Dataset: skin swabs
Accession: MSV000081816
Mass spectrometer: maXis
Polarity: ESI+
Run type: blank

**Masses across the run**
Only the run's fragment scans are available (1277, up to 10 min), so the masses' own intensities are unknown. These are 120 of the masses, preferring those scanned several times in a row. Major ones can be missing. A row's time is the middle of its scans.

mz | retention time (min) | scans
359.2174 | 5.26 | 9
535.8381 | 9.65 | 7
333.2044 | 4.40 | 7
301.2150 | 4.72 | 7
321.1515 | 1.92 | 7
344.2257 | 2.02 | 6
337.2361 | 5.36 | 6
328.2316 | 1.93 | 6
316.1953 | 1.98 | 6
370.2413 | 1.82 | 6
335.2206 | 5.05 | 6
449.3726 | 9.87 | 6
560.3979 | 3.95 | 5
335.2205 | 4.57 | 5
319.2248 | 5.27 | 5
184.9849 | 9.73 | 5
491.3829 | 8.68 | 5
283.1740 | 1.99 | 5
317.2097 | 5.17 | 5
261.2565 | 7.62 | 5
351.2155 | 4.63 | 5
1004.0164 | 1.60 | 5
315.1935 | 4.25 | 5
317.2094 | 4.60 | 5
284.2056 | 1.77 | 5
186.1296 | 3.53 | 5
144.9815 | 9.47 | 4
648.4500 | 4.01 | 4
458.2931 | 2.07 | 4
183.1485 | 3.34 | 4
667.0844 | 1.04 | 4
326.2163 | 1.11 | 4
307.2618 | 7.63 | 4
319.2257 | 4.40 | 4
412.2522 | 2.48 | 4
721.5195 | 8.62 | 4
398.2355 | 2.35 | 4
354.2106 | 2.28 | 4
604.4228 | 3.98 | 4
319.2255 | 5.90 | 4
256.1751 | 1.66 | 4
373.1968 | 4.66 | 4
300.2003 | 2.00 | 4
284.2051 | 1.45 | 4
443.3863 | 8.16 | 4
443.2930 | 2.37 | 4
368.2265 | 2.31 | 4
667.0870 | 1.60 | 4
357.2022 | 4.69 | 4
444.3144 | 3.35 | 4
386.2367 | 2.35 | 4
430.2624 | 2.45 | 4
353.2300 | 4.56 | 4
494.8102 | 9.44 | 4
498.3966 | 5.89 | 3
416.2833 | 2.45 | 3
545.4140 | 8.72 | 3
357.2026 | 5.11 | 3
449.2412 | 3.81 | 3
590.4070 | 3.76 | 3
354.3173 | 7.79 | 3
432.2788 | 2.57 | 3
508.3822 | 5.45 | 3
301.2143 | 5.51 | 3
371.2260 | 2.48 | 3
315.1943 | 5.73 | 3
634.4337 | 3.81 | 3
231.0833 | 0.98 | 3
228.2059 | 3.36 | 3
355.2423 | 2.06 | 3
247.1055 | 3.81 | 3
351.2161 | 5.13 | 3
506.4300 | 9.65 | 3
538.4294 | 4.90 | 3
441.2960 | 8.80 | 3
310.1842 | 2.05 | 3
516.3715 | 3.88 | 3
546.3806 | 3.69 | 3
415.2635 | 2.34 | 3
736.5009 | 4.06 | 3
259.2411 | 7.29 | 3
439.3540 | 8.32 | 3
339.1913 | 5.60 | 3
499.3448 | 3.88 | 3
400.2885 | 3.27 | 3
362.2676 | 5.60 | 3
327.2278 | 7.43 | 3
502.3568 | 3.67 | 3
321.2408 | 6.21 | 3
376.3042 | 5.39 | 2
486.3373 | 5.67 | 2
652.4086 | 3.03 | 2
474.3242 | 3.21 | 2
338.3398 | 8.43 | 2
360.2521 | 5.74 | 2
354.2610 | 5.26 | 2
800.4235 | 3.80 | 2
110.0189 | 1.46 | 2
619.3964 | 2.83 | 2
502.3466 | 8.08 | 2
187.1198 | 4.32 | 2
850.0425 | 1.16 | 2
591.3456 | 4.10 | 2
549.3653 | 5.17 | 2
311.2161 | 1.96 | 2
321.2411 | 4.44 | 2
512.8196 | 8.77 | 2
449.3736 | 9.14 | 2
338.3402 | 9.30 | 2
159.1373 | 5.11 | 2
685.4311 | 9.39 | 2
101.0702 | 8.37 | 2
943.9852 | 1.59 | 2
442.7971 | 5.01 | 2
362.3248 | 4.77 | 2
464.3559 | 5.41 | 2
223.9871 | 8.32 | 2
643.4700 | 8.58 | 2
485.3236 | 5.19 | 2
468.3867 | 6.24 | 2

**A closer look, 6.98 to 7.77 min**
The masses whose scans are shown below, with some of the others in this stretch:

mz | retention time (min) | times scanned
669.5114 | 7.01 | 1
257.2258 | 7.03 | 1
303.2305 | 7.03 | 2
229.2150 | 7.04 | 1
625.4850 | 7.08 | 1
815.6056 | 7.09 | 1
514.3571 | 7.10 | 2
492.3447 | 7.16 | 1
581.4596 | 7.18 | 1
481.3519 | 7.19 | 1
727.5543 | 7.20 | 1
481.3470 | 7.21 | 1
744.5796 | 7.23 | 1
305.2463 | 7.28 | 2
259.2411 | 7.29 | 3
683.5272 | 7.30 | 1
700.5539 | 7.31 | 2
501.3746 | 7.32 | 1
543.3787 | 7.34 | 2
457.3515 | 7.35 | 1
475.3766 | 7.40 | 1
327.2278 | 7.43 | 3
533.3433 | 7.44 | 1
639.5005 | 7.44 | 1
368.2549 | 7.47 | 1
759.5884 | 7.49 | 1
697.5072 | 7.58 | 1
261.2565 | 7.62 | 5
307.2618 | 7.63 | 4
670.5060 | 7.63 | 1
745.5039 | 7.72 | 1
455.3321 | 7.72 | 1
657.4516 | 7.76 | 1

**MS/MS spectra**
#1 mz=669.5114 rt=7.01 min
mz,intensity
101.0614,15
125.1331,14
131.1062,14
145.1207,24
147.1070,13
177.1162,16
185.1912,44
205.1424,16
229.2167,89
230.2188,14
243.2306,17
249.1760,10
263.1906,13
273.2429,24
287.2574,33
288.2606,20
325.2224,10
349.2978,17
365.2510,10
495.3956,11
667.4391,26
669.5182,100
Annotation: Fragments with one fitting formula: 125.1331 C9H17+, 101.0614 C5H9O2+.

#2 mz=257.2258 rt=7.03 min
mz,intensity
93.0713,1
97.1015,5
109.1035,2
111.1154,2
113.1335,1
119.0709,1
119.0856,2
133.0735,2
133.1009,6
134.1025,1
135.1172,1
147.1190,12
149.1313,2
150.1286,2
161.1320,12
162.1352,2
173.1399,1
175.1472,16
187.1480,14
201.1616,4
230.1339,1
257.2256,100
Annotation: Composition C19H29+; not identified further. Estimated probability 0.99.
Peak assignments:
- 257.2256 C19H29+ precursor
- 201.1616 C15H21+ loss of C4H8
- 187.1480 C14H19+ loss of C5H10
- 175.1472 C13H19+ loss of C6H10
- 161.1320 C12H17+ loss of C7H12
- 149.1313 C11H17+
- 135.1172 C10H15+
- 133.1009 C10H13+
- 119.0856 C9H11+
- 113.1335 C8H17+
- 111.1154 C8H15+
- 97.1015 C7H13+
- 93.0713 C7H9+

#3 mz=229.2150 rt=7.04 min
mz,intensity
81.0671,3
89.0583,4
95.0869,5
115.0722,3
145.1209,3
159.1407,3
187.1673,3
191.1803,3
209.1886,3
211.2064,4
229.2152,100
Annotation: Best ion formula, uncertain: C14H29O2+. Estimated probability 0.73.
Peak assignments:
- 229.2152 C14H29O2+ precursor
- 211.2064 C14H27O+ loss of H2O
- 187.1673 C11H23O2+ loss of C3H6
- 145.1209 C8H17O2+ loss of C6H12
- 95.0869 C7H11+

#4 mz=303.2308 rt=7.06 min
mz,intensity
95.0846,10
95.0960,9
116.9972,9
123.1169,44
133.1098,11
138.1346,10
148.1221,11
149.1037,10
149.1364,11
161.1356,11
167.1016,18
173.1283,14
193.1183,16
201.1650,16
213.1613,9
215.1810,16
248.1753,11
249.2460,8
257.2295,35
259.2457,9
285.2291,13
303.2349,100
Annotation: Composition C20H31O2+; not identified further.

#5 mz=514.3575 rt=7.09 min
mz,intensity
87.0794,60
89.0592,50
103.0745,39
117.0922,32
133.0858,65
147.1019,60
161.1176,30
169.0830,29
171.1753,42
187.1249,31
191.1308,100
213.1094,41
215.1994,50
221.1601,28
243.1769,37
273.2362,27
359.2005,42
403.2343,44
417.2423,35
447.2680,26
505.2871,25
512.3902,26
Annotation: Fragments with one fitting formula: 89.0592 C4H9O2+.

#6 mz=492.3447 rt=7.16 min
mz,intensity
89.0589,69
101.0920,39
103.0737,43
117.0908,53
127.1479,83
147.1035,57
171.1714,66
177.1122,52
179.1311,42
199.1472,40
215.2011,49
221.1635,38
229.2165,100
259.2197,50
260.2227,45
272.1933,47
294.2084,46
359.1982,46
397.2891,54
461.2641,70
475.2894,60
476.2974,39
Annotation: Fragments with one fitting formula: 127.1479 C9H19+, 89.0589 C4H9O2+.

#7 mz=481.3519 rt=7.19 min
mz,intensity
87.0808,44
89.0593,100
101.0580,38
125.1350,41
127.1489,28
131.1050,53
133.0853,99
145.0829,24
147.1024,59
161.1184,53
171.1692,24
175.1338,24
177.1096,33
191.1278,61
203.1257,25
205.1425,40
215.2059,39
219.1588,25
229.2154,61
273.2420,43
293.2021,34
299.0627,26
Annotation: Fragments with one fitting formula: 127.1489 C9H19+, 89.0593 C4H9O2+.

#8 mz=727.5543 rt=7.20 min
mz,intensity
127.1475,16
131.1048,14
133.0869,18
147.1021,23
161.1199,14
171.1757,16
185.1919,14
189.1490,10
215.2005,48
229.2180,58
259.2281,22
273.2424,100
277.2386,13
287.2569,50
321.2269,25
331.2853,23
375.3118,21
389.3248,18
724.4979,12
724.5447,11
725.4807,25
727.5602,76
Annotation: Tentative formulas, best first: C45H75O7+ 0.14. Fragments with one fitting formula: 127.1475 C9H19+.

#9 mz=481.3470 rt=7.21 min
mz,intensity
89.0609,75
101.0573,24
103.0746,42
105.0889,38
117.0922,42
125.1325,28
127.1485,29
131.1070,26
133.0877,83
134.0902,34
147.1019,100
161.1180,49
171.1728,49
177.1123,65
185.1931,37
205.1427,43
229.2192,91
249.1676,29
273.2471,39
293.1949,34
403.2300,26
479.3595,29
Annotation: Fragments with one fitting formula: 127.1485 C9H19+, 125.1325 C9H17+, 89.0609 C4H9O2+.

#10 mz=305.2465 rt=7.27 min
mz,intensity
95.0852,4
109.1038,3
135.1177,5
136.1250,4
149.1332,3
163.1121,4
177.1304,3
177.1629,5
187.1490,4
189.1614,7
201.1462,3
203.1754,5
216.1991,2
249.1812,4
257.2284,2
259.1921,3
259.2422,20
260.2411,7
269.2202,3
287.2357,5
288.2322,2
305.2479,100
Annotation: Composition C20H33O2+; not identified further. Estimated probability 1.00.
Peak assignments:
- 305.2479 C20H33O2+ precursor
- 287.2357 C20H31O+ loss of H2O
- 259.2422 C19H31+ loss of CH2O2
- 257.2284 C19H29+ loss of CH4O2
- 189.1614 C14H21+
- 187.1490 C14H19+
- 177.1629 C13H21+
- 163.1121 C11H15O+
- 149.1332 C11H17+
- 135.1177 C10H15+
- 95.0852 C7H11+

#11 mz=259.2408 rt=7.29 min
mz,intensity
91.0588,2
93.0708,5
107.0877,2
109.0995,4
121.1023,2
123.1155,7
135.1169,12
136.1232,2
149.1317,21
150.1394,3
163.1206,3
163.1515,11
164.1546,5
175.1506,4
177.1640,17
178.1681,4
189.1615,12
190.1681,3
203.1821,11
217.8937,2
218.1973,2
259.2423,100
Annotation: Composition C19H31+; not identified further. Estimated probability 0.99.
Peak assignments:
- 259.2423 C19H31+ precursor
- 189.1615 C14H21+ loss of C5H10
- 177.1640 C13H21+ loss of C6H10
- 149.1317 C11H17+
- 135.1169 C10H15+
- 123.1155 C9H15+
- 121.1023 C9H13+
- 109.0995 C8H13+
- 93.0708 C7H9+

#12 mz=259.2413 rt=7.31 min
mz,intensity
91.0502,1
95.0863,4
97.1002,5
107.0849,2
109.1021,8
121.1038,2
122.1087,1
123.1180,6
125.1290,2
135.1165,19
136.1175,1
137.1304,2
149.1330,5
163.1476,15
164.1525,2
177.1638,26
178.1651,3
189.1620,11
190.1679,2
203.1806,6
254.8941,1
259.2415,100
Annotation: Composition C19H31+; not identified further. Estimated probability 0.99.
Peak assignments:
- 259.2415 C19H31+ precursor
- 203.1806 C15H23+ loss of C4H8
- 189.1620 C14H21+ loss of C5H10
- 177.1638 C13H21+ loss of C6H10
- 163.1476 C12H19+ loss of C7H12
- 149.1330 C11H17+
- 137.1304 C10H17+
- 135.1165 C10H15+
- 123.1180 C9H15+
- 109.1021 C8H13+
- 107.0849 C8H11+
- 97.1002 C7H13+
- 95.0863 C7H11+

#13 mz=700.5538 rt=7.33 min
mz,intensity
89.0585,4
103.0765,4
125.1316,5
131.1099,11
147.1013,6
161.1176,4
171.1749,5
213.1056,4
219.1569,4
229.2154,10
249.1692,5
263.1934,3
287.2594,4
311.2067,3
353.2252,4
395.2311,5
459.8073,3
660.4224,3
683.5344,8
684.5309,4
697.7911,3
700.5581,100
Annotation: Fragments with one fitting formula: 125.1316 C9H17+, 89.0585 C4H9O2+.

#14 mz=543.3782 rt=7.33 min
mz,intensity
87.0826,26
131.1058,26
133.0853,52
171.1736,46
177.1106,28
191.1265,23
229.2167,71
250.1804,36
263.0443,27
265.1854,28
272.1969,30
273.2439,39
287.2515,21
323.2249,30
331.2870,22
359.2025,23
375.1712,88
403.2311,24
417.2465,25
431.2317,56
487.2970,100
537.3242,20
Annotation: No confident match or formula.

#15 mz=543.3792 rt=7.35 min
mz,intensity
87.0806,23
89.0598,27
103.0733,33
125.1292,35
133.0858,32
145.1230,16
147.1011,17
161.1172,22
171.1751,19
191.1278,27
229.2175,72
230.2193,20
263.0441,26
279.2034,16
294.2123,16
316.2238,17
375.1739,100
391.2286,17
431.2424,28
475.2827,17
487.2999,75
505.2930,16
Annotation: Fragments with one fitting formula: 89.0598 C4H9O2+.

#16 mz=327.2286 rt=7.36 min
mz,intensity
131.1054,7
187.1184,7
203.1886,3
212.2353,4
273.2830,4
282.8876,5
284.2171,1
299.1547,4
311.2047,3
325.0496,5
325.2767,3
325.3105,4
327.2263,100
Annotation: Best ion formula, uncertain: C20H32NaO2+. Another ion of the same compound would help confirm this.

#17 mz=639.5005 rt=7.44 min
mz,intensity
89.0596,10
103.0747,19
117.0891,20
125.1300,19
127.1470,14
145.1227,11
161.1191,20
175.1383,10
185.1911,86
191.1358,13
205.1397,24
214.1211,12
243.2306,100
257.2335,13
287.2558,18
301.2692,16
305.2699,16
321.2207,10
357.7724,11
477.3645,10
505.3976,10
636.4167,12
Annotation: Fragments with one fitting formula: 127.1470 C9H19+, 89.0596 C4H9O2+.

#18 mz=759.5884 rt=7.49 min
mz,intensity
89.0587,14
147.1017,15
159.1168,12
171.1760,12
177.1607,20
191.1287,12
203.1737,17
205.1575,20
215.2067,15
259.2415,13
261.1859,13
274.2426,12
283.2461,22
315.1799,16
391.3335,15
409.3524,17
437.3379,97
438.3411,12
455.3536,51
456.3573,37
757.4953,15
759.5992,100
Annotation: Fragments with one fitting formula: 171.1760 C11H23O+, 89.0587 C4H9O2+.

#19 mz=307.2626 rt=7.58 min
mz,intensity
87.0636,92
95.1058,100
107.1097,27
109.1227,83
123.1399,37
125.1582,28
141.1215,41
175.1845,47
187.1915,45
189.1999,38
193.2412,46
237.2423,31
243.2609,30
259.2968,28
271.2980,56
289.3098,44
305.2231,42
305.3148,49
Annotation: Best ion formula, uncertain: C20H35O2+. This scan alone may not settle the call. Some main peaks are unassigned, so the spectrum may be mixed.

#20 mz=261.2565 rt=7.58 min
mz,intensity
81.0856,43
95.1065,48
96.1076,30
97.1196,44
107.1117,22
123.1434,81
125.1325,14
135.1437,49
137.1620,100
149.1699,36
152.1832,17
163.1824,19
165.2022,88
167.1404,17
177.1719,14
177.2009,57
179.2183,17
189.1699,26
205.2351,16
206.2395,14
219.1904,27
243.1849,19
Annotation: Composition C19H33+; not identified further. This scan alone may not settle the call. Some main peaks are unassigned, so the spectrum may be mixed.

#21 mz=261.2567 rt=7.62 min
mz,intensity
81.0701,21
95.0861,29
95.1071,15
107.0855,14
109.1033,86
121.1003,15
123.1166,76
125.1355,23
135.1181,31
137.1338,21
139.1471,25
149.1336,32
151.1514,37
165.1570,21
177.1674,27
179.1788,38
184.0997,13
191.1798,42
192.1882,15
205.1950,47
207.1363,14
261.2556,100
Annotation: Composition C19H33+; not identified further. Estimated probability 1.00.
Peak assignments:
- 261.2556 C19H33+ precursor
- 205.1950 C15H25+ loss of C4H8
- 191.1798 C14H23+ loss of C5H10
- 179.1788 C13H23+ loss of C6H10
- 149.1336 C11H17+
- 139.1471 C10H19+
- 137.1338 C10H17+
- 135.1181 C10H15+
- 123.1166 C9H15+
- 121.1003 C9H13+
- 107.0855 C8H11+
- 95.0861 C7H11+
- 81.0701 C6H9+

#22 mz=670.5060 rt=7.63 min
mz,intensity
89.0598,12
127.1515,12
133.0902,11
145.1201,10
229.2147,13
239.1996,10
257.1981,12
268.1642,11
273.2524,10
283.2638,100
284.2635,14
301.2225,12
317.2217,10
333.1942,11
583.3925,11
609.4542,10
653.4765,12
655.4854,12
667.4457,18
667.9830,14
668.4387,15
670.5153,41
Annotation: Neutral losses: NH3 to 653.4765. Fragments with one fitting formula: 89.0598 C4H9O2+.

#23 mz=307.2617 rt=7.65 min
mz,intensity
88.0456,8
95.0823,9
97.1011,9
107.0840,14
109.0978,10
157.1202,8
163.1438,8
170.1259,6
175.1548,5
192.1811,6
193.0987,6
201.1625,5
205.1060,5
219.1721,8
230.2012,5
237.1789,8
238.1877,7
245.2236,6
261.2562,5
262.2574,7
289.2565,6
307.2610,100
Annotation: Best ion formula, uncertain: C20H35O2+.

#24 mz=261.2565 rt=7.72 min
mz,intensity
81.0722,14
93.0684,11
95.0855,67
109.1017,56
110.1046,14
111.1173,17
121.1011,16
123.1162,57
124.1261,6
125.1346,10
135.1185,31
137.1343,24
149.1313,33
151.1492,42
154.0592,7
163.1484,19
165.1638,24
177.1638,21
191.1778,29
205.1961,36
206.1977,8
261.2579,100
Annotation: Composition C19H33+; not identified further. Estimated probability 1.00.
Peak assignments:
- 261.2579 C19H33+ precursor
- 205.1961 C15H25+ loss of C4H8
- 191.1778 C14H23+ loss of C5H10
- 177.1638 C13H21+ loss of C6H12
- 165.1638 C12H21+ loss of C7H12
- 163.1484 C12H19+ loss of C7H14
- 151.1492 C11H19+
- 149.1313 C11H17+
- 135.1185 C10H15+
- 123.1162 C9H15+
- 121.1011 C9H13+
- 111.1173 C8H15+
- 109.1017 C8H13+
- 95.0855 C7H11+
- 93.0684 C7H9+

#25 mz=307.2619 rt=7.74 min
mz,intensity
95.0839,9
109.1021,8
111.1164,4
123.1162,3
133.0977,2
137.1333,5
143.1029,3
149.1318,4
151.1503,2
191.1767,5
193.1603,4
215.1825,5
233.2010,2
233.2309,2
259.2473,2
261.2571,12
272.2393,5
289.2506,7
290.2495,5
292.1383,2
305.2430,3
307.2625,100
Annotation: Composition C20H35O2+; not identified further. Estimated probability 0.99.
Peak assignments:
- 307.2625 C20H35O2+ precursor
- 289.2506 C20H33O+ loss of H2O
- 261.2571 C19H33+ loss of CH2O2
- 193.1603 C13H21O+
- 149.1318 C11H17+
- 137.1333 C10H17+
- 123.1162 C9H15+
- 111.1164 C8H15+
- 109.1021 C8H13+
- 95.0839 C7H11+

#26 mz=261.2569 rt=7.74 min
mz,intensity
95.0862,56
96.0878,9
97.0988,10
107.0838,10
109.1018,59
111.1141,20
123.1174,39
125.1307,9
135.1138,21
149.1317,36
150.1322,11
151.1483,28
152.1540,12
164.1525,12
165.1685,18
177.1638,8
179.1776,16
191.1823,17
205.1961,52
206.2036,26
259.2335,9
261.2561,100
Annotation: Composition C19H33+; not identified further. Estimated probability 1.00.
Peak assignments:
- 261.2561 C19H33+ precursor
- 205.1961 C15H25+ loss of C4H8
- 179.1776 C13H23+ loss of C6H10
- 177.1638 C13H21+ loss of C6H12
- 151.1483 C11H19+
- 149.1317 C11H17+
- 125.1307 C9H17+
- 123.1174 C9H15+
- 109.1018 C8H13+
- 107.0838 C8H11+
- 95.0862 C7H11+

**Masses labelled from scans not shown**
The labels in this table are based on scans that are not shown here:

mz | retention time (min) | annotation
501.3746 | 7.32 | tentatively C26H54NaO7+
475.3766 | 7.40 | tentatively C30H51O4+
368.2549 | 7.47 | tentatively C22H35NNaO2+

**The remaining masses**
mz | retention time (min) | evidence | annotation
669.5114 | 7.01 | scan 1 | no label
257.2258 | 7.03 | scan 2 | C19H29+
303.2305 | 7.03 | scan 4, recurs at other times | probably C20H31O2+ (perhaps background, or a peak's tail)
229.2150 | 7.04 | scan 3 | tentatively C14H29O2+
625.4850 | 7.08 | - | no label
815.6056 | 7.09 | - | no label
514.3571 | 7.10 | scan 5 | no label
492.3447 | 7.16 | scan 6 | no label
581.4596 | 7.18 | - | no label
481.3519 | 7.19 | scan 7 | no label
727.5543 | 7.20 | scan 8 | no label
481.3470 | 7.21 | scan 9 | no label
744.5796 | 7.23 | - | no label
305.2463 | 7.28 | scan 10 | C20H33O2+
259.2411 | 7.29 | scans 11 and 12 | C19H31+
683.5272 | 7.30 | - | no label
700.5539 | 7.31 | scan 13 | no label
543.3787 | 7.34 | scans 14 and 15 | no label
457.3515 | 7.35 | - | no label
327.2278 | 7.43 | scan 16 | tentatively C20H32NaO2+
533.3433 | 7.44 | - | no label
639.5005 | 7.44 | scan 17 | no label
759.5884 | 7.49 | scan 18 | no label
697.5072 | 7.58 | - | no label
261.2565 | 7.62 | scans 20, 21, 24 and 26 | probably C19H33+ (the spectrum may be mixed)
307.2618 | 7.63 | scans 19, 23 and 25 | tentatively C20H35O2+ (the spectrum may be mixed)
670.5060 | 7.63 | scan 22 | no label
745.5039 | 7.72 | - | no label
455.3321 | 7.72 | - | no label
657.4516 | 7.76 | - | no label